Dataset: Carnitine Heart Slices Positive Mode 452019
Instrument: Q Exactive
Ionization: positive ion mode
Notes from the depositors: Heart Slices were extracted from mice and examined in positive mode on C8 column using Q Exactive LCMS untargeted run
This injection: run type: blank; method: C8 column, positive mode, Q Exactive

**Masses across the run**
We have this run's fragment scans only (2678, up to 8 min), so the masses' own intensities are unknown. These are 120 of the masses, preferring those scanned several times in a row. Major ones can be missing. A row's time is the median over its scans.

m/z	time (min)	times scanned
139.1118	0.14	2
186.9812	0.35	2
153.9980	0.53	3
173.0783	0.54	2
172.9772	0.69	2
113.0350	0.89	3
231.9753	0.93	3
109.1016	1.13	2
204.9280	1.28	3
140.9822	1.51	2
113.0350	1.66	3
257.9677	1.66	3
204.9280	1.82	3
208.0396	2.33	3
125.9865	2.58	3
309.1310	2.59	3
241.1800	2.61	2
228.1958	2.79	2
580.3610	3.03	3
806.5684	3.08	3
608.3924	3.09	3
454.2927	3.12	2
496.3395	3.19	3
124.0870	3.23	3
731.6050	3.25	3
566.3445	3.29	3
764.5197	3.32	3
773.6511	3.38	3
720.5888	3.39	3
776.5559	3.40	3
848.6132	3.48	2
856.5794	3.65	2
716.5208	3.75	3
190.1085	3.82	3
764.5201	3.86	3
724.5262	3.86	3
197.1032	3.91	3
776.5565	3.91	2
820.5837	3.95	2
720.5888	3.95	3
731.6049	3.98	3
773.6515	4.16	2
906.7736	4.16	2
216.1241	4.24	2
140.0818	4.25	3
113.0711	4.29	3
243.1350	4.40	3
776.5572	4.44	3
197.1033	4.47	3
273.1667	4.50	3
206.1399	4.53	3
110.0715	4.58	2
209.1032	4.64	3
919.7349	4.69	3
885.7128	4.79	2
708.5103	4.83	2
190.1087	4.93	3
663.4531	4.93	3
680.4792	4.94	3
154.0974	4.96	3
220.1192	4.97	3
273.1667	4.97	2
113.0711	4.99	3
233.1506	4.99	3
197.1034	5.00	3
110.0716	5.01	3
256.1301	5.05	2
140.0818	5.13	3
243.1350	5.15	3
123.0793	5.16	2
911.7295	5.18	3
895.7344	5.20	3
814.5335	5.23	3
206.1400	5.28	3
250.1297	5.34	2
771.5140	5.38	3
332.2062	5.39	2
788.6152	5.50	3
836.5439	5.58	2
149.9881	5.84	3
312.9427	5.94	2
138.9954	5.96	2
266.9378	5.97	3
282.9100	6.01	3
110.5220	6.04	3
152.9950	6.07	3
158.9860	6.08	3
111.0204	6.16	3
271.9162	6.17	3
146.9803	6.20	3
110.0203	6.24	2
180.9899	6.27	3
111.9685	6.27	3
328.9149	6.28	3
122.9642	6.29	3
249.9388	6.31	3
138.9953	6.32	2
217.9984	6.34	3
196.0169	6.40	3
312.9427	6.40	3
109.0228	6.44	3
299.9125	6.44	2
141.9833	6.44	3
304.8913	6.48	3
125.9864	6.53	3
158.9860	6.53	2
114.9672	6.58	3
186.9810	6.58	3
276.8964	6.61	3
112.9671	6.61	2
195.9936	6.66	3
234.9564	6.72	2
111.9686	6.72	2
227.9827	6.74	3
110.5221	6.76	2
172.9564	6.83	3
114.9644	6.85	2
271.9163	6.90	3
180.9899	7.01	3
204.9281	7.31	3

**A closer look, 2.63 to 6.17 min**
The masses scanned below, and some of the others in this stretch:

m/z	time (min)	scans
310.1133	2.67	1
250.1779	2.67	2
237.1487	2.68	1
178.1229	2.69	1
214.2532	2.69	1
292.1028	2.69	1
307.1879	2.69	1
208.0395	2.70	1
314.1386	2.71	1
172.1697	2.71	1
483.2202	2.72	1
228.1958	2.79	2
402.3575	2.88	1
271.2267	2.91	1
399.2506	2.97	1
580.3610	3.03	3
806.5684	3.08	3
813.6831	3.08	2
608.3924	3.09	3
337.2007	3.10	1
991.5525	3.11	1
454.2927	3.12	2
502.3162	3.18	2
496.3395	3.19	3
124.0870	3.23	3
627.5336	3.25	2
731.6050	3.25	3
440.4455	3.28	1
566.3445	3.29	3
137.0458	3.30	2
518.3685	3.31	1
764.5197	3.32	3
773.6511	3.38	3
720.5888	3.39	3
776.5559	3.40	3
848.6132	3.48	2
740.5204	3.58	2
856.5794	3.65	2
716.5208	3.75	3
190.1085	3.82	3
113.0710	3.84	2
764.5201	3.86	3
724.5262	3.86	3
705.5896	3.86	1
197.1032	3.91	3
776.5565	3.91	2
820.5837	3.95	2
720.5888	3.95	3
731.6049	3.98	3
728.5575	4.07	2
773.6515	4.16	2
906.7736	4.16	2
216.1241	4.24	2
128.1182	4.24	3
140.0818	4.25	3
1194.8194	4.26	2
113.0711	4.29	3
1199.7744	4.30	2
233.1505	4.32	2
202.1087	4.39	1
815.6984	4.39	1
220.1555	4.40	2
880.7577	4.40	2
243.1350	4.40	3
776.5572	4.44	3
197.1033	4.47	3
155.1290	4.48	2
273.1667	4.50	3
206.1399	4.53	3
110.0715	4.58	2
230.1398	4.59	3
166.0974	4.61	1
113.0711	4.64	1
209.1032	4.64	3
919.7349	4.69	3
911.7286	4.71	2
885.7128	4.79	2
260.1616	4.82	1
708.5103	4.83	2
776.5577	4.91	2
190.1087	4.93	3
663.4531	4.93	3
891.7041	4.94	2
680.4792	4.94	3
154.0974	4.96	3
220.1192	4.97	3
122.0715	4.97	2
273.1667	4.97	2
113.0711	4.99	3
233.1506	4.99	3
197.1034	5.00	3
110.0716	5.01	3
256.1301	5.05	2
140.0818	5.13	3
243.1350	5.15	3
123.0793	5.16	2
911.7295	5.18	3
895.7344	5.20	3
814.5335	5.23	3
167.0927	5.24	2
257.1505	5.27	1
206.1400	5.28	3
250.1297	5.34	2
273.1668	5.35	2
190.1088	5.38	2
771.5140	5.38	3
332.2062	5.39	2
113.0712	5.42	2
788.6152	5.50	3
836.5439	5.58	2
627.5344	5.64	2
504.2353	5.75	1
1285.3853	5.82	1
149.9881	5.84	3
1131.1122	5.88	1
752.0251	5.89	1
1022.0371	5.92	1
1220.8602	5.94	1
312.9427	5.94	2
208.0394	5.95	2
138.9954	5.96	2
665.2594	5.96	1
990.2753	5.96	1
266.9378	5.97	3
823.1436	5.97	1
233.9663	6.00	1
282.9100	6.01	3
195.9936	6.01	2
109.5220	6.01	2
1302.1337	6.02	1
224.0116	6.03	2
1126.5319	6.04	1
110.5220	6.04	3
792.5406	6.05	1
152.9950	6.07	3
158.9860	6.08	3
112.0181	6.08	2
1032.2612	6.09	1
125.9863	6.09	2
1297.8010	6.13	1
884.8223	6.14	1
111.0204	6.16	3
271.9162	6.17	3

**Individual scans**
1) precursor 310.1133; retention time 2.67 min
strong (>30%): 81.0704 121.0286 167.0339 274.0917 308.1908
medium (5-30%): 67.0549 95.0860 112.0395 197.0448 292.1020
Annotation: [M+H]+ of C11H19NO9; a weak lead is N-acetylneuraminate, CC(=O)NC1C(O)CC(O)(C(=O)O)OC1C(O)C(O)CO or something close to it.
Assigned peaks: m/z 274.0917 C11H16NO7+ loss of 2 H2O | m/z 197.0448 C9H9O5+ | m/z 167.0339 C8H7O4+ | m/z 121.0286 C7H5O2+ | m/z 112.0395 C5H6NO2+ | m/z 95.0860 C7H11+ | m/z 81.0704 C6H9+ | m/z 67.0549 C5H7+
Possible structures for C11H19NO9 [M+H]+ (probability): N-acetylneuraminate, CC(=O)NC1C(O)CC(O)(C(=O)O)OC1C(O)C(O)CO, p=28% | Aceneuramic acid, CC(=O)NC(C(O)CC(=O)C(=O)O)C(O)C(O)C(O)CO, p=21% | CC(=O)NC(C(O)C(O)CO)C1OC(O)(C(=O)O)CC1O, p=8% | CC(=O)NC1C(O)CC2(OC1C(O)C(O)CO)OC2(O)O, p=6% | CC(=O)NC1C(O)CC(O)(OC=O)OC1C(O)C(O)CO, p=3% | something else, p=34%

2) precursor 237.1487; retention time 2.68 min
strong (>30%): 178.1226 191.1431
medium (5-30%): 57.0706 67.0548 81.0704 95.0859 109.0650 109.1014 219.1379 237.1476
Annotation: Composition C14H21O3+; not identified further.
Assigned peaks: m/z 237.1476 C14H21O3+ precursor | m/z 219.1379 C14H19O2+ loss of H2O | m/z 191.1431 C13H19O+ loss of CH2O2 | m/z 109.1014 C8H13+ | m/z 109.0650 C7H9O+ | m/z 95.0859 C7H11+ | m/z 81.0704 C6H9+ | m/z 67.0548 C5H7+ | m/z 57.0706 C4H9+

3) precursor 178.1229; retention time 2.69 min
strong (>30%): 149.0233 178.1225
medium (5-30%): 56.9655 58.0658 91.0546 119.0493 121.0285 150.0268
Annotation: C11H16NO+; most likely C11H16NO as [M]+. No structure assigned. Some main peaks are unassigned, so the spectrum may be mixed.

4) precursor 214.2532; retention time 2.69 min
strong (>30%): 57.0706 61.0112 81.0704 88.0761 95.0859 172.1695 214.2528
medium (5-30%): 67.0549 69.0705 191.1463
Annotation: C14H32N+; most likely C14H28 as [M+NH4]+. No structure assigned.

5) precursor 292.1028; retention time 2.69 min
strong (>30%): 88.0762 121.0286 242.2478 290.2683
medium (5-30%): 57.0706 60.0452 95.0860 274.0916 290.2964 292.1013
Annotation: Appears at about the same time as scan 1, and the two masses fit one molecule, C11H19NO9, as [M+H]+ there and [M+H-H2O]+ here. So this ion is probably C11H18NO8+.
Assigned peaks: m/z 292.1013 C11H18NO8+ precursor | m/z 274.0916 C11H16NO7+ loss of H2O | m/z 121.0286 C7H5O2+ | m/z 95.0860 C7H11+ | m/z 88.0762 C4H10NO+ | m/z 60.0452 C2H6NO+ | m/z 57.0706 C4H9+
Possible structures (probability): 5-N-Acetyl-2-deoxy-2,3-didehydro-neuraminic acid, CC(=O)NC1C(O)C=C(C(=O)O)OC1C(O)C(O)CO as [M+H]+, p=21% | N-acetylneuraminate, CC(=O)NC1C(O)CC(O)(C(=O)O)OC1C(O)C(O)CO as [M+H-H2O]+, p=18% | CC(=O)NC1C2CC(O)(OC1C(O)C(O)CO)C(=O)O2 as [M+H]+, p=10% | N-acetyl-2,7-anhydro-alpha-neuraminic acid, CC(=O)NC1C(O)CC2(C(=O)O)OC(C(O)CO)C1O2 as [M+H]+, p=4% | CC(=O)NC1C=C(C(=O)O)OC(C(O)C(O)CO)C1O as [M+H]+, p=4% | something else, p=43%

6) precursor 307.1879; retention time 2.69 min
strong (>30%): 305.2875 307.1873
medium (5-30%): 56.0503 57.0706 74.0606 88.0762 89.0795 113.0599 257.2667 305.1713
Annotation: Composition C16H28NaO4+; not identified further. This scan alone may not settle the call.

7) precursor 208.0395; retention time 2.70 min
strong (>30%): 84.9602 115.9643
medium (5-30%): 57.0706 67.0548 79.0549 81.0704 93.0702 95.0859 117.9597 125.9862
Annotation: Low-mass fragments fit 67.0548 C5H7+, 57.0706 C4H9+.

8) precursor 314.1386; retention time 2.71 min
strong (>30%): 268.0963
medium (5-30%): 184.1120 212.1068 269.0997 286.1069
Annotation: Likely Coumarin 314, CCOC(=O)c1cc2cc3c4c(c2oc1=O)CCCN4CCC3 (C18H19NO4, [M+H]+). Class: Coumarins and derivatives.
Assigned peaks: m/z 286.1069 C16H16NO4+ loss of C2H4 | m/z 268.0963 C16H14NO3+ loss of C2H6O | m/z 212.1068 C14H14NO+ | m/z 184.1120 C13H14N+
Possible structures for C18H19NO4 [M+H]+ (probability): Coumarin 314, CCOC(=O)c1cc2cc3c4c(c2oc1=O)CCCN4CCC3, p=89% | something else, p=11%

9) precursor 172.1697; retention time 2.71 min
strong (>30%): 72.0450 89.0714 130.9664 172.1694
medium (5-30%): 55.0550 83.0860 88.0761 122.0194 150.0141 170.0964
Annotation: C10H22NO+; most likely C10H21NO as [M+H]+. No structure assigned.

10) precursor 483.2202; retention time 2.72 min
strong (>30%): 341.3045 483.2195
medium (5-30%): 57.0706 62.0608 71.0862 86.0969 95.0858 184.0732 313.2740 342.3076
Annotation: Low-mass fragments fit 95.0858 C7H11+, 86.0969 C5H12N+, 71.0862 C5H11+, 62.0608 C2H8NO+, 57.0706 C4H9+.

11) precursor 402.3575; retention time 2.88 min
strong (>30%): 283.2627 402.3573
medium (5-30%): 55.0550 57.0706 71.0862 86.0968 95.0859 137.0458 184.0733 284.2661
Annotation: Composition C23H48NO4+; not identified further.
Assigned peaks: m/z 402.3573 C23H48NO4+ precursor | m/z 283.2627 C18H35O2+ | m/z 95.0859 C7H11+ | m/z 86.0968 C5H12N+ | m/z 71.0862 C5H11+ | m/z 57.0706 C4H9+ | m/z 55.0550 C4H7+
Possible structures for C23H48NO4 [M]+ (probability): 2-hexadecanoyloxyethyl-bis(2-hydroxyethyl)-methylazanium, CCCCCCCCCCCCCCCC(=O)OCC[N+](C)(CCO)CCO, p=37% | something else, p=63%

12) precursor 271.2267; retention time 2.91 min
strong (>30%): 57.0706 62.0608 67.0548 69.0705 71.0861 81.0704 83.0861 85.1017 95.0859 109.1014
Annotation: Composition C16H31O3+; not identified further.
Assigned peaks: m/z 109.1014 C8H13+ | m/z 95.0859 C7H11+ | m/z 85.1017 C6H13+ | m/z 83.0861 C6H11+ | m/z 81.0704 C6H9+ | m/z 71.0861 C5H11+ | m/z 69.0705 C5H9+ | m/z 67.0548 C5H7+ | m/z 57.0706 C4H9+

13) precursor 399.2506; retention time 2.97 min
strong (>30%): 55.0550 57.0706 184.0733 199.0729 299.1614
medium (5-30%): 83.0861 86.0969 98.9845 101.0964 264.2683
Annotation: Low-mass fragments fit 101.0964 C6H13O+, 86.0969 C5H12N+, 83.0861 C6H11+, 57.0706 C4H9+, 55.0550 C4H7+.

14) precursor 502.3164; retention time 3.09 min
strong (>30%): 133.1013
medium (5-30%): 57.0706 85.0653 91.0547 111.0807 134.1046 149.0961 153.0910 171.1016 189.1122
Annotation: C29H40O6, [M+NH4]+: CCCc1ccc(C2OC(C(O)CO)C3OC(c4ccc(CCC)cc4)OC(CCC)C3O2)cc1 or an isomer (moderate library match).
Assigned peaks: m/z 189.1122 C9H17O4+ | m/z 171.1016 C9H15O3+ | m/z 153.0910 C9H13O2+ | m/z 149.0961 C10H13O+ | m/z 133.1013 C10H13+ | m/z 91.0547 C7H7+ | m/z 85.0653 C5H9O+

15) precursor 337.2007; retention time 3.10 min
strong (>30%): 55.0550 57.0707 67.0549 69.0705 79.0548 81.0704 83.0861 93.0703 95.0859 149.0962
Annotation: C19H29O5+; most likely C19H28O5 as [M+H]+. No structure assigned.
Assigned peaks: m/z 149.0962 C10H13O+ | m/z 95.0859 C7H11+ | m/z 93.0703 C7H9+ | m/z 83.0861 C6H11+ | m/z 81.0704 C6H9+ | m/z 79.0548 C6H7+ | m/z 69.0705 C5H9+ | m/z 67.0549 C5H7+ | m/z 57.0707 C4H9+ | m/z 55.0550 C4H7+

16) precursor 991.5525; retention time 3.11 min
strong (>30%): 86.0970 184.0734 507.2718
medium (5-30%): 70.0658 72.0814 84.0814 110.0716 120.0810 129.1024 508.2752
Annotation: Elutes with scan 14, and together they fit one molecule, C29H40O6, as [M+NH4]+ there and [2M+Na]+ here. From this scan alone: Low-mass fragments fit 120.0810 C8H10N+, 110.0716 C5H8N3+, 86.0970 C5H12N+, 84.0814 C5H10N+, 72.0814 C4H10N+, 70.0658 C4H8N+. Often a marker: 84.0814 (lysine or pipecolate immonium), 70.0658 (proline immonium); isomers are possible.

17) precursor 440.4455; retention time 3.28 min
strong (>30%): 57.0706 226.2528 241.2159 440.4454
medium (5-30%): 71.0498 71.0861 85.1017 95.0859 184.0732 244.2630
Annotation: C28H58NO2+; most likely C28H57NO2 as [M+H]+. No structure assigned. Class: Fatty Acyls.
Assigned peaks: m/z 440.4454 C28H58NO2+ precursor | m/z 244.2630 C15H34NO+ | m/z 241.2159 C15H29O2+ | m/z 226.2528 C15H32N+ | m/z 95.0859 C7H11+ | m/z 85.1017 C6H13+ | m/z 71.0861 C5H11+ | m/z 71.0498 C4H7O+ | m/z 57.0706 C4H9+

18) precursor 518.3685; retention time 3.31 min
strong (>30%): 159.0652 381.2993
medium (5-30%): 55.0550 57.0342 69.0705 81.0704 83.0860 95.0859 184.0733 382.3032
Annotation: C27H52NO8+; most likely C27H48O8 as [M+NH4]+. No structure assigned.
Assigned peaks: m/z 381.2993 C23H41O4+ | m/z 159.0652 C7H11O4+ | m/z 95.0859 C7H11+ | m/z 83.0860 C6H11+ | m/z 81.0704 C6H9+ | m/z 69.0705 C5H9+ | m/z 57.0342 C3H5O+ | m/z 55.0550 C4H7+
Possible structures for C27H48O8 [M+NH4]+ (probability): 2,3-diacetyloxypropyl 12-acetyloxyoctadecanoate, CCCCCCC(CCCCCCCCCCC(=O)OCC(COC(C)=O)OC(C)=O)OC(C)=O, p=45% | 1,3-diacetyloxypropan-2-yl 12-acetyloxyoctadecanoate, CCCCCCC(CCCCCCCCCCC(=O)OC(COC(C)=O)COC(C)=O)OC(C)=O, p=7% | CCCCCCCC(CCCCCCCCCC(=O)OCC(COC(C)=O)OC(C)=O)OC(C)=O, p=6% | 2,3-diacetyloxypropyl 9-acetyloxyoctadecanoate, CCCCCCCCCC(CCCCCCCC(=O)OCC(COC(C)=O)OC(C)=O)OC(C)=O, p=4% | 1,3-diacetyloxypropan-2-yl 10-acetyloxyoctadecanoate, CCCCCCCCC(CCCCCCCCC(=O)OC(COC(C)=O)COC(C)=O)OC(C)=O, p=3% | something else, p=35%

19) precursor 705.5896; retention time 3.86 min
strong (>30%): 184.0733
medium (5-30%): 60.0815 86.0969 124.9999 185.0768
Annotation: sphingomyelin; SM 34:0;O2; C39H81N2O6P; [M+H]+.
Assigned peaks: m/z 184.0733 C5H15NO4P+ | m/z 124.9999 C2H6O4P+ | m/z 86.0969 C5H12N+ | m/z 60.0815 C3H10N+

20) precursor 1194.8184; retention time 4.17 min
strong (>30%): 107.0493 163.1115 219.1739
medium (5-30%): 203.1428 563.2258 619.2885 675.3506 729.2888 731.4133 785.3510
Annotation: Likely Antioxidant 1010, CC(C)(C)c1cc(CCC(=O)OCC(COC(=O)CCc2cc(C(C)(C)C)c(O)c(C(C)(C)C)c2)(COC(=O)CCc2cc(C(C)(C)C)c(O)c(C(C)(C)C)c2)COC(=O)CCc2cc(C(C)(C)C)c(O)c(C(C)(C)C)c2)cc(C(C)(C)C)c1O (C73H108O12, [M+NH4]+).
Assigned peaks: m/z 219.1739 C15H23O+ | m/z 203.1428 C14H19O+ | m/z 163.1115 C11H15O+ | m/z 107.0493 C7H7O+ hydroxybenzyl
Possible structures for C73H108O12 [M+NH4]+ (probability): Antioxidant 1010, CC(C)(C)c1cc(CCC(=O)OCC(COC(=O)CCc2cc(C(C)(C)C)c(O)c(C(C)(C)C)c2)(COC(=O)CCc2cc(C(C)(C)C)c(O)c(C(C)(C)C)c2)COC(=O)CCc2cc(C(C)(C)C)c(O)c(C(C)(C)C)c2)cc(C(C)(C)C)c1O, p=83% | something else, p=17%

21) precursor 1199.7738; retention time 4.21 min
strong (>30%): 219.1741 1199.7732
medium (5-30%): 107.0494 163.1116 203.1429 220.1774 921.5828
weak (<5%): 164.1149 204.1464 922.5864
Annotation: Comes out with scan 20, and together they fit one molecule, C73H108O12, as [M+NH4]+ there and [M+Na]+ here. [M+Na]+ of C73H108O12: Antioxidant 1010, CC(C)(C)c1cc(CCC(=O)OCC(COC(=O)CCc2cc(C(C)(C)C)c(O)c(C(C)(C)C)c2)(COC(=O)CCc2cc(C(C)(C)C)c(O)c(C(C)(C)C)c2)COC(=O)CCc2cc(C(C)(C)C)c(O)c(C(C)(C)C)c2)cc(C(C)(C)C)c1O.
Assigned peaks: m/z 1199.7732 C73H108NaO12+ precursor | m/z 219.1741 C15H23O+ | m/z 203.1429 C14H19O+ | m/z 163.1116 C11H15O+ | m/z 107.0494 C7H7O+ hydroxybenzyl
Possible structures for C73H108O12 [M+Na]+ (probability): Antioxidant 1010, CC(C)(C)c1cc(CCC(=O)OCC(COC(=O)CCc2cc(C(C)(C)C)c(O)c(C(C)(C)C)c2)(COC(=O)CCc2cc(C(C)(C)C)c(O)c(C(C)(C)C)c2)COC(=O)CCc2cc(C(C)(C)C)c(O)c(C(C)(C)C)c2)cc(C(C)(C)C)c1O, p=90% | something else, p=10%

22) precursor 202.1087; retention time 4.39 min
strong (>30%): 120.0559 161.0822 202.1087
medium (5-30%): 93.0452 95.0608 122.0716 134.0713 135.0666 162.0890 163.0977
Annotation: Composition C10H12N5+; not identified further.
Assigned peaks: m/z 202.1087 C10H12N5+ precursor | m/z 163.0977 C8H11N4+ loss of C2HN | m/z 161.0822 C8H9N4+ loss of C2H3N | m/z 135.0666 C6H7N4+ loss of C4H5N | m/z 134.0713 C7H8N3+ loss of C3H4N2 | m/z 122.0716 C6H8N3+ loss of C4H4N2 | m/z 120.0559 C6H6N3+ loss of C4H6N2 | m/z 95.0608 C5H7N2+ | m/z 93.0452 C5H5N2+

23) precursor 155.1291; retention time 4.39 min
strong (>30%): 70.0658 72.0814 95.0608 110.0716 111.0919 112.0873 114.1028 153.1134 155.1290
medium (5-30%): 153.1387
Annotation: Composition C7H15N4+; not identified further.
Assigned peaks: m/z 155.1290 C7H15N4+ precursor | m/z 114.1028 C5H12N3+ loss of C2H3N | m/z 112.0873 C5H10N3+ loss of C2H5N | m/z 111.0919 C6H11N2+ loss of CH4N2 | m/z 110.0716 C5H8N3+ loss of C2H7N | m/z 95.0608 C5H7N2+ loss of C2H8N2 | m/z 72.0814 C4H10N+ loss of C3H5N3 | m/z 70.0658 C4H8N+ loss of C3H7N3

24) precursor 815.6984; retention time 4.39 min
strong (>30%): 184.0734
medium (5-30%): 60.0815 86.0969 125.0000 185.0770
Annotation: [M+H]+ of SM 42:1;O2, C47H95N2O6P (rule-based lipid annotation).
Assigned peaks: m/z 184.0734 C5H15NO4P+ | m/z 125.0000 C2H6O4P+ | m/z 86.0969 C5H12N+ | m/z 60.0815 C3H10N+

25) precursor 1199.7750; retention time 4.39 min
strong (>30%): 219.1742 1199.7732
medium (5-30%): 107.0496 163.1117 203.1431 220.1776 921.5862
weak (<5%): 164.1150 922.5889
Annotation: This mass peaks at the same time as that of scan 20, and together they fit one molecule, C73H108O12, as [M+NH4]+ there and [M+Na]+ here. [M+Na]+ of C73H108O12: Antioxidant 1010, CC(C)(C)c1cc(CCC(=O)OCC(COC(=O)CCc2cc(C(C)(C)C)c(O)c(C(C)(C)C)c2)(COC(=O)CCc2cc(C(C)(C)C)c(O)c(C(C)(C)C)c2)COC(=O)CCc2cc(C(C)(C)C)c(O)c(C(C)(C)C)c2)cc(C(C)(C)C)c1O.
Assigned peaks: m/z 1199.7732 C73H108NaO12+ precursor | m/z 219.1742 C15H23O+ | m/z 203.1431 C14H19O+ | m/z 163.1117 C11H15O+ | m/z 107.0496 C7H7O+ hydroxybenzyl
Possible structures for C73H108O12 [M+Na]+ (probability): Antioxidant 1010, CC(C)(C)c1cc(CCC(=O)OCC(COC(=O)CCc2cc(C(C)(C)C)c(O)c(C(C)(C)C)c2)(COC(=O)CCc2cc(C(C)(C)C)c(O)c(C(C)(C)C)c2)COC(=O)CCc2cc(C(C)(C)C)c(O)c(C(C)(C)C)c2)cc(C(C)(C)C)c1O, p=91% | something else, p=9%

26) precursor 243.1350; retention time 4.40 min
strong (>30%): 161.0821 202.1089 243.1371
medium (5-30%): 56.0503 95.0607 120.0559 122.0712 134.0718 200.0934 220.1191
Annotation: Composition C12H15N6+; not identified further. Another ion of the same compound would help confirm this.
Assigned peaks: m/z 243.1371 C12H15N6+ precursor | m/z 202.1089 C10H12N5+ loss of C2H3N | m/z 200.0934 C10H10N5+ loss of C2H5N | m/z 161.0821 C8H9N4+ loss of C4H6N2 | m/z 134.0718 C7H8N3+ | m/z 122.0712 C6H8N3+ | m/z 120.0559 C6H6N3+ | m/z 95.0607 C5H7N2+ | m/z 56.0503 C3H6N+

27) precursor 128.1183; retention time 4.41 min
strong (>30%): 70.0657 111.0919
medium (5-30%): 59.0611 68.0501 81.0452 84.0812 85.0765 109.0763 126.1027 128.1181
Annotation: Composition C6H14N3+; not identified further.
Assigned peaks: m/z 128.1181 C6H14N3+ precursor | m/z 111.0919 C6H11N2+ loss of NH3 | m/z 85.0765 C4H9N2+ loss of C2H5N | m/z 84.0812 C5H10N+ loss of CH4N2 | m/z 70.0657 C4H8N+ loss of C2H6N2 | m/z 68.0501 C4H6N+ loss of C2H8N2 | m/z 59.0611 C2H7N2+ loss of C4H7N
Possible structures for C6H13N3 [M+H]+ (probability): 2-(2-methyl-4,5-dihydroimidazol-1-yl)ethanamine, CC1=NCCN1CCN, p=10% | something else, p=90%

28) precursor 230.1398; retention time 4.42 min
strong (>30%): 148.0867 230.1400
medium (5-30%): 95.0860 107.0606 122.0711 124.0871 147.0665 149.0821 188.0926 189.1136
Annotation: Composition C12H16N5+; not identified further. Another ion of the same compound would help confirm this.
Assigned peaks: m/z 230.1400 C12H16N5+ precursor | m/z 189.1136 C10H13N4+ loss of C2H3N | m/z 188.0926 C9H10N5+ loss of C3H6 | m/z 149.0821 C7H9N4+ loss of C5H7N | m/z 148.0867 C8H10N3+ loss of C4H6N2 | m/z 147.0665 C7H7N4+ loss of C5H9N | m/z 124.0871 C6H10N3+ | m/z 122.0711 C6H8N3+ | m/z 107.0606 C6H7N2+ | m/z 95.0860 C7H11+

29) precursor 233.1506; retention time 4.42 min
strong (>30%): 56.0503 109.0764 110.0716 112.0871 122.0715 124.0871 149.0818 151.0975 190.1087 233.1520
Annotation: Composition C11H17N6+; not identified further. Another ion of the same compound would help confirm this.
Assigned peaks: m/z 233.1520 C11H17N6+ precursor | m/z 190.1087 C9H12N5+ loss of C2H5N | m/z 151.0975 C7H11N4+ loss of C4H6N2 | m/z 149.0818 C7H9N4+ loss of C4H8N2 | m/z 124.0871 C6H10N3+ | m/z 122.0715 C6H8N3+ | m/z 112.0871 C5H10N3+ | m/z 110.0716 C5H8N3+ | m/z 109.0764 C6H9N2+ | m/z 56.0503 C3H6N+

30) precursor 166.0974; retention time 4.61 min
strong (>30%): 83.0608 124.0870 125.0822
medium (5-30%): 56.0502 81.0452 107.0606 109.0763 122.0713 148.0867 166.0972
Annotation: Composition C8H12N3O+; not identified further.
Assigned peaks: m/z 166.0972 C8H12N3O+ precursor | m/z 148.0867 C8H10N3+ loss of H2O | m/z 124.0870 C6H10N3+ loss of C2H2O | m/z 122.0713 C6H8N3+ loss of C2H4O | m/z 109.0763 C6H9N2+ loss of C2H3NO | m/z 107.0606 C6H7N2+ loss of C2H5NO | m/z 83.0608 C4H7N2+ loss of C4H5NO | m/z 81.0452 C4H5N2+ loss of C4H7NO | m/z 56.0502 C3H6N+

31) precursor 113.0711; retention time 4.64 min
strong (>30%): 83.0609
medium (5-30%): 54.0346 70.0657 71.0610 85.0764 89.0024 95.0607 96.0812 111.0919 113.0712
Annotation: Composition C5H9N2O+; not identified further.
Assigned peaks: m/z 113.0712 C5H9N2O+ precursor | m/z 95.0607 C5H7N2+ loss of H2O | m/z 85.0764 C4H9N2+ loss of CO | m/z 83.0609 C4H7N2+ loss of CH2O | m/z 71.0610 C3H7N2+ loss of C2H2O | m/z 70.0657 C4H8N+ loss of HNCO | m/z 54.0346 C3H4N+ loss of C2H5NO

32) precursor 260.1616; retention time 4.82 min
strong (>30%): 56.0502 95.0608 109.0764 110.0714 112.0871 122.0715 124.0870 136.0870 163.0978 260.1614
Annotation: Composition C12H18N7+; not identified further. Another ion of the same compound would help confirm this.
Assigned peaks: m/z 260.1614 C12H18N7+ precursor | m/z 163.0978 C8H11N4+ loss of C4H7N3 | m/z 136.0870 C7H10N3+ | m/z 124.0870 C6H10N3+ | m/z 122.0715 C6H8N3+ | m/z 112.0871 C5H10N3+ | m/z 110.0714 C5H8N3+ | m/z 109.0764 C6H9N2+ | m/z 95.0608 C5H7N2+ | m/z 56.0502 C3H6N+

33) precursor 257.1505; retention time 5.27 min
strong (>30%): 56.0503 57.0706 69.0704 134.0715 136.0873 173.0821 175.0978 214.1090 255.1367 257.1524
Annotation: Composition C13H17N6+; not identified further. Another ion of the same compound would help confirm this.
Assigned peaks: m/z 257.1524 C13H17N6+ precursor | m/z 214.1090 C11H12N5+ loss of C2H5N | m/z 175.0978 C9H11N4+ loss of C4H6N2 | m/z 173.0821 C9H9N4+ loss of C4H8N2 | m/z 136.0873 C7H10N3+ | m/z 134.0715 C7H8N3+ | m/z 69.0704 C5H9+ | m/z 57.0706 C4H9+ | m/z 56.0503 C3H6N+

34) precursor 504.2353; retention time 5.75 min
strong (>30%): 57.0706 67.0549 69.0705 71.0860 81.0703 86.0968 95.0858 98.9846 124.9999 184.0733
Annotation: Low-mass fragments fit 95.0858 C7H11+, 86.0968 C5H12N+, 81.0703 C6H9+, 71.0860 C5H11+, 69.0705 C5H9+, 67.0549 C5H7+, 57.0706 C4H9+. Candidate ion formulas, none certain: C23H39NO9P+, score 0.36.

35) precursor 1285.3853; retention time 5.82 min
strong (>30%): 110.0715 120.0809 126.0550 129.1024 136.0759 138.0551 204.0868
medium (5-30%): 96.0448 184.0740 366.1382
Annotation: Low-mass fragments fit 120.0809 C8H10N+, 110.0715 C5H8N3+, 96.0448 C5H6NO+. Often a marker: 120.0809 (phenylalanine immonium), 110.0715 (histidine immonium); isomers are possible.

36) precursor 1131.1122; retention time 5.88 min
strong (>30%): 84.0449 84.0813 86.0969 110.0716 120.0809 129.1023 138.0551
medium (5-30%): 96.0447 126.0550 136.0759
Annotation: Low-mass fragments fit 120.0809 C8H10N+, 110.0716 C5H8N3+, 96.0447 C5H6NO+, 86.0969 C5H12N+, 84.0813 C5H10N+, 84.0449 C4H6NO+. Often a marker: 120.0809 (phenylalanine immonium), 110.0716 (histidine immonium), 84.0813 (lysine or pipecolate immonium); isomers are possible.

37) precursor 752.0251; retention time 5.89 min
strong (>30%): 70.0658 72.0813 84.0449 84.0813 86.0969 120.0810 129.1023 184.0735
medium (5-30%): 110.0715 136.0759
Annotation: Low-mass fragments fit 120.0810 C8H10N+, 110.0715 C5H8N3+, 86.0969 C5H12N+, 84.0813 C5H10N+, 84.0449 C4H6NO+, 72.0813 C4H10N+, 70.0658 C4H8N+. Often a marker: 120.0810 (phenylalanine immonium), 110.0715 (histidine immonium), 84.0813 (lysine or pipecolate immonium); isomers are possible.

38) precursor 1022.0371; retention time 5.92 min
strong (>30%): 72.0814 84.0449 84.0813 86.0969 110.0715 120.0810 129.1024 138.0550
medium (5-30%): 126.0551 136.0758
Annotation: Low-mass fragments fit 120.0810 C8H10N+, 110.0715 C5H8N3+, 86.0969 C5H12N+, 84.0813 C5H10N+, 84.0449 C4H6NO+, 72.0814 C4H10N+. Often a marker: 120.0810 (phenylalanine immonium), 110.0715 (histidine immonium), 84.0813 (lysine or pipecolate immonium); isomers are possible.

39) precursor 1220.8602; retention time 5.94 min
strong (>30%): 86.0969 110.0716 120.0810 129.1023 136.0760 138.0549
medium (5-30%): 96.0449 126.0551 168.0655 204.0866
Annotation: Low-mass fragments fit 120.0810 C8H10N+, 110.0716 C5H8N3+, 96.0449 C5H6NO+, 86.0969 C5H12N+. Often a marker: 120.0810 (phenylalanine immonium), 110.0716 (histidine immonium); isomers are possible.

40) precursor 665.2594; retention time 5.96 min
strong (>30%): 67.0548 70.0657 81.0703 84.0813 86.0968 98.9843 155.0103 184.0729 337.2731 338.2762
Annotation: Low-mass fragments fit 86.0968 C5H12N+, 84.0813 C5H10N+, 81.0703 C6H9+, 70.0657 C4H8N+, 67.0548 C5H7+. Often a marker: 84.0813 (lysine or pipecolate immonium), 70.0657 (proline immonium); isomers are possible.

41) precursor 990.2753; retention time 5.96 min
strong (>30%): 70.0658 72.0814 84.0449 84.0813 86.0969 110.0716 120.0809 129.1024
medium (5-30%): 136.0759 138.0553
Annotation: Low-mass fragments fit 138.0553 C7H8NO2+, 120.0809 C8H10N+, 110.0716 C5H8N3+, 86.0969 C5H12N+, 84.0813 C5H10N+, 84.0449 C4H6NO+, 72.0814 C4H10N+, 70.0658 C4H8N+. Often a marker: 120.0809 (phenylalanine immonium), 110.0716 (histidine immonium), 86.0969 (leucine or isoleucine immonium); isomers are possible.

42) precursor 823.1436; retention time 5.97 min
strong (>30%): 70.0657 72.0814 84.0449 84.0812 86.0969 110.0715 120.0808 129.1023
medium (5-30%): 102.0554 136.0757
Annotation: Low-mass fragments fit 120.0808 C8H10N+, 110.0715 C5H8N3+, 102.0554 C4H8NO2+, 86.0969 C5H12N+, 84.0812 C5H10N+, 84.0449 C4H6NO+, 72.0814 C4H10N+, 70.0657 C4H8N+. Often a marker: 120.0808 (phenylalanine immonium), 110.0715 (histidine immonium), 84.0812 (lysine or pipecolate immonium); isomers are possible.

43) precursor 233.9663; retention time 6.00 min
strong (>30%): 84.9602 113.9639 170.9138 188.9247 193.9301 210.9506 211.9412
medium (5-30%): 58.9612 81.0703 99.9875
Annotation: Likely inorganic or metal-containing ion.

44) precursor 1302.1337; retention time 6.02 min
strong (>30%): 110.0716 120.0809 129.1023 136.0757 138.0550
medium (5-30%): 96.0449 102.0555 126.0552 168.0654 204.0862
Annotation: Low-mass fragments fit 120.0809 C8H10N+, 110.0716 C5H8N3+, 102.0555 C4H8NO2+, 96.0449 C5H6NO+. Often a marker: 120.0809 (phenylalanine immonium), 110.0716 (histidine immonium); isomers are possible.

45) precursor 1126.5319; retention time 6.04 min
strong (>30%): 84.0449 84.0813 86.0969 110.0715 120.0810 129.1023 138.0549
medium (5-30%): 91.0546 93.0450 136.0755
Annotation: Tentative composition C54H72N13O14+.
Assigned peaks: m/z 138.0549 C7H8NO2+ | m/z 136.0755 C8H10NO+ | m/z 129.1023 C6H13N2O+ | m/z 120.0810 C8H10N+ | m/z 110.0715 C5H8N3+ | m/z 93.0450 C5H5N2+ | m/z 91.0546 C7H7+ | m/z 86.0969 C5H12N+ | m/z 84.0813 C5H10N+ | m/z 84.0449 C4H6NO+

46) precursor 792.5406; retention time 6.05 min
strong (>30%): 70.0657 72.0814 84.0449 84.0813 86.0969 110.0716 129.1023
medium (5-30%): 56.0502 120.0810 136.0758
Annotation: Low-mass fragments fit 120.0810 C8H10N+, 110.0716 C5H8N3+, 86.0969 C5H12N+, 84.0813 C5H10N+, 84.0449 C4H6NO+, 72.0814 C4H10N+, 70.0657 C4H8N+, 56.0502 C3H6N+. Often a marker: 120.0810 (phenylalanine immonium), 110.0716 (histidine immonium), 84.0813 (lysine or pipecolate immonium); isomers are possible.

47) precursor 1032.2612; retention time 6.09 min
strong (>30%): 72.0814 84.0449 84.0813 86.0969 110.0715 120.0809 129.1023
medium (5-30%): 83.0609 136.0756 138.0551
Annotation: Low-mass fragments fit 120.0809 C8H10N+, 110.0715 C5H8N3+, 86.0969 C5H12N+, 84.0813 C5H10N+, 84.0449 C4H6NO+, 83.0609 C4H7N2+, 72.0814 C4H10N+. Often a marker: 120.0809 (phenylalanine immonium), 110.0715 (histidine immonium), 86.0969 (leucine or isoleucine immonium); isomers are possible.

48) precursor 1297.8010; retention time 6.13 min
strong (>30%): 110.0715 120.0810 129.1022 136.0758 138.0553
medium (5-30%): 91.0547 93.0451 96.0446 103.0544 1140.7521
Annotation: Low-mass fragments fit 138.0553 C7H8NO2+, 120.0810 C8H10N+, 110.0715 C5H8N3+, 103.0544 C8H7+, 93.0451 C5H5N2+, 91.0547 C7H7+. Often a marker: 120.0810 (phenylalanine immonium), 110.0715 (histidine immonium), 91.0547 (benzyl or tropylium); isomers are possible.

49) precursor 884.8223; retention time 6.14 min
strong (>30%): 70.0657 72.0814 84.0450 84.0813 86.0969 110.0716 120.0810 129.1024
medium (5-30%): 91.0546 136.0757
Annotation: Low-mass fragments fit 120.0810 C8H10N+, 110.0716 C5H8N3+, 91.0546 C7H7+, 86.0969 C5H12N+, 84.0813 C5H10N+, 84.0450 C4H6NO+, 72.0814 C4H10N+, 70.0657 C4H8N+. Often a marker: 120.0810 (phenylalanine immonium), 110.0716 (histidine immonium), 86.0969 (leucine or isoleucine immonium); isomers are possible.

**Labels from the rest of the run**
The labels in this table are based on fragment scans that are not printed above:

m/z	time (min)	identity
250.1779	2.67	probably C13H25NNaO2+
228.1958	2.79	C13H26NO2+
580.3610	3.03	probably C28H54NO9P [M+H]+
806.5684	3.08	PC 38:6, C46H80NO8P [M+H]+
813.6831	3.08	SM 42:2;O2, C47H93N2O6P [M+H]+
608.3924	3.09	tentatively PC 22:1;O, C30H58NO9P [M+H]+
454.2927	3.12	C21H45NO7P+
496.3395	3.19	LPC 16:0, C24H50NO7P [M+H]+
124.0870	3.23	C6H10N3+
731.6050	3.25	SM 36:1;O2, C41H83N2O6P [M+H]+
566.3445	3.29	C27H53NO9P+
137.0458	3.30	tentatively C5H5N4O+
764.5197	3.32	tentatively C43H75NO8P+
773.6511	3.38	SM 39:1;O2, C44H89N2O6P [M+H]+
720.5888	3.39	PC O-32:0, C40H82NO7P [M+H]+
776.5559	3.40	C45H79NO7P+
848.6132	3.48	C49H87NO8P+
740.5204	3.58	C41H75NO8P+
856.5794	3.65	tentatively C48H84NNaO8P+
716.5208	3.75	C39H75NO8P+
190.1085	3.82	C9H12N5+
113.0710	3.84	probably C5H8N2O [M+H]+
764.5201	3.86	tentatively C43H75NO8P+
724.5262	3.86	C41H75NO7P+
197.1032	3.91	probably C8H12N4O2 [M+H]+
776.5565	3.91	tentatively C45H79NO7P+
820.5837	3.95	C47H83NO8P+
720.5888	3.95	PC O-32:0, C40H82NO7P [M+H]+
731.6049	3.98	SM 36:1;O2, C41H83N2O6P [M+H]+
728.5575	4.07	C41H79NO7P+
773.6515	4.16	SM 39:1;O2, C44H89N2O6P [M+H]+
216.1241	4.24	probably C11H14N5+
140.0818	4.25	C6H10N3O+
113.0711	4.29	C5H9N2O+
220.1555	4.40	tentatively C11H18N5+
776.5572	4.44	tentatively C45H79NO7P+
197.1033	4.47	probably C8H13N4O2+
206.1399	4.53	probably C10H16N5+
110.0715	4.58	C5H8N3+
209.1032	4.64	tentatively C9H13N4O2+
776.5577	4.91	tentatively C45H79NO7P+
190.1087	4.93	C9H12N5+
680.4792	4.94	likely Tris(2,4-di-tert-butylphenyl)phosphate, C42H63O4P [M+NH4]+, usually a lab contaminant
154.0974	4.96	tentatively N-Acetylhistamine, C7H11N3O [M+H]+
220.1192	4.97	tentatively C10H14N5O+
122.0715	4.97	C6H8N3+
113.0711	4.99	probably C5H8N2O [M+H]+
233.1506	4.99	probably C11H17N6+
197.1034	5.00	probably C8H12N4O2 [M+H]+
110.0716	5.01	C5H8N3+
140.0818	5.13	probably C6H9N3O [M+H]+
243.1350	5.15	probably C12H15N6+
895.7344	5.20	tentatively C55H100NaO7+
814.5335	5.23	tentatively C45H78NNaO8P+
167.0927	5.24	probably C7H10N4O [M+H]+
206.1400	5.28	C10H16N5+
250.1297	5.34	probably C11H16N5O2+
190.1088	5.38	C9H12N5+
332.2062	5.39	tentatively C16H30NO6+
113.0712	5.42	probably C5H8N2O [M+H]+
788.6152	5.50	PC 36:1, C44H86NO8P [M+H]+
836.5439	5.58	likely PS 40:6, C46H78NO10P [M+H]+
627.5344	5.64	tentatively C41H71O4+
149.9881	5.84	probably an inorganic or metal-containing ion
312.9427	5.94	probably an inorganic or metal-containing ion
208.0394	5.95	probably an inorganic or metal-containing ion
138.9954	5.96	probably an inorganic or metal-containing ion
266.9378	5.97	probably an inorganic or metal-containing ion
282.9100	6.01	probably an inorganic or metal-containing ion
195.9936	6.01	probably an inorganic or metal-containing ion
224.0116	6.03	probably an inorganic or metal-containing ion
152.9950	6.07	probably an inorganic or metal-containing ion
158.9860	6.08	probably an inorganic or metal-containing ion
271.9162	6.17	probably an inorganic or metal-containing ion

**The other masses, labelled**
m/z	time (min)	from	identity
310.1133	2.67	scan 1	tentatively N-acetylneuraminate or an isomer, C11H19NO9 [M+H]+
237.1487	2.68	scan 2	C14H21O3+
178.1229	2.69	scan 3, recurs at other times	probably C11H16NO [M]+ (the spectrum may be mixed) (perhaps background, or a peak's tail)
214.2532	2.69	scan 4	probably C14H28 [M+NH4]+
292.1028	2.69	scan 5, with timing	probably [M+H-H2O]+ of the molecule that gives 310.1133 (tentatively N-acetylneuraminate or an isomer)
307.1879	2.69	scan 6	probably C16H28NaO4+
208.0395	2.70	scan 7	unknown
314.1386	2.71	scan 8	likely Coumarin 314, C18H19NO4 [M+H]+, usually a lab contaminant
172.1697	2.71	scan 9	probably C10H21NO [M+H]+
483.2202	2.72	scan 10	unknown
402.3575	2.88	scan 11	C23H48NO4+
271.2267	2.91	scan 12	C16H31O3+
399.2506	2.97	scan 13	unknown
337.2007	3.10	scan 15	probably C19H28O5 [M+H]+
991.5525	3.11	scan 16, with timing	probably [2M+Na]+ of the molecule that gives 502.3162 (C29H40O6)
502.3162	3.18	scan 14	tentatively CCCc1ccc(C2OC(C(O)CO)C3OC(c4ccc(CCC)cc4)OC(CCC)C3O2)cc1 or an isomer, C29H40O6 [M+NH4]+
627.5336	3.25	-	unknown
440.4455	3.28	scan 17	probably C28H57NO2 [M+H]+
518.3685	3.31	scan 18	probably C27H48O8 [M+NH4]+
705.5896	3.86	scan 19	SM 34:0;O2, C39H81N2O6P [M+H]+
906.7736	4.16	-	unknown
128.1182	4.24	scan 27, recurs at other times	C6H14N3+ (perhaps background, or a peak's tail)
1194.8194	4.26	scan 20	likely Antioxidant 1010, C73H108O12 [M+NH4]+, usually a lab contaminant
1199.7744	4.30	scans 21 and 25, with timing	probably [M+Na]+ of the molecule that gives 1194.8194 (likely Antioxidant 1010), usually a lab contaminant
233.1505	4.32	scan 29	probably C11H17N6+
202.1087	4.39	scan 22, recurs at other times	C10H12N5+ (perhaps background, or a peak's tail)
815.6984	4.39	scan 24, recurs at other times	SM 42:1;O2, C47H95N2O6P [M+H]+ (perhaps background, or a peak's tail)
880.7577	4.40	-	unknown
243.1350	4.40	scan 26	probably C12H15N6+
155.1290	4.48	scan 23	C7H15N4+
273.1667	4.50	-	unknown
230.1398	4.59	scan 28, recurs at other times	probably C12H16N5+ (perhaps background, or a peak's tail)
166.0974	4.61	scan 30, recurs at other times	C8H12N3O+ (perhaps background, or a peak's tail)
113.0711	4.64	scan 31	C5H9N2O+
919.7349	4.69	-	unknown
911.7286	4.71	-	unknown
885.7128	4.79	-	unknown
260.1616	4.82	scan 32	probably C12H18N7+
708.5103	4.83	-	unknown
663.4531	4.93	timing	probably [M+H]+ of the molecule that gives 680.4792 (likely Tris(2,4-di-tert-butylphenyl)phosphate), usually a lab contaminant
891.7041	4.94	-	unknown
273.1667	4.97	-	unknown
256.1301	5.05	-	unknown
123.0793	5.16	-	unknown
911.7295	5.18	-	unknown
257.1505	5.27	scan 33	probably C13H17N6+
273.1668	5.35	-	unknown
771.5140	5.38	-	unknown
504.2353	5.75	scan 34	unknown
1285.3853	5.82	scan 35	unknown
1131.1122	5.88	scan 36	unknown
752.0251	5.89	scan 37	unknown
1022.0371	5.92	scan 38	unknown
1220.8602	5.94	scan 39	unknown
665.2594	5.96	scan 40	unknown
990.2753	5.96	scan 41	unknown
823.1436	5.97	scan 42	unknown
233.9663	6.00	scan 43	probably an inorganic or metal-containing ion
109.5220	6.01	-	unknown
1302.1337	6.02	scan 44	unknown
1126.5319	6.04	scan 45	tentatively C54H72N13O14+
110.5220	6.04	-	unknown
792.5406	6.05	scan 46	unknown
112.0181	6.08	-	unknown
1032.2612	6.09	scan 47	unknown
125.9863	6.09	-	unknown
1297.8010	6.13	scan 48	unknown
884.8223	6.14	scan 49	unknown
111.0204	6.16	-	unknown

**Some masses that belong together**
- At 2.67 min, 2 masses probably come from one molecule, tentatively N-acetylneuraminate or an isomer (C11H19NO9): 310.1133 [M+H]+ and 292.1028 [M+H-H2O]+.
- At 3.18 min, 2 masses probably come from one molecule, tentatively CCCc1ccc(C2OC(C(O)CO)C3OC(c4ccc(CCC)cc4)OC(CCC)C3O2)cc1 or an isomer (C29H40O6): 502.3162 [M+NH4]+ and 991.5525 [2M+Na]+.
- At 4.26 min, 2 masses probably come from one molecule, likely Antioxidant 1010 (C73H108O12), usually a lab contaminant: 1194.8194 [M+NH4]+ and 1199.7744 [M+Na]+.
- At 4.94 min, 2 masses probably come from one molecule, likely Tris(2,4-di-tert-butylphenyl)phosphate (C42H63O4P), usually a lab contaminant: 680.4792 [M+NH4]+ and 663.4531 [M+H]+.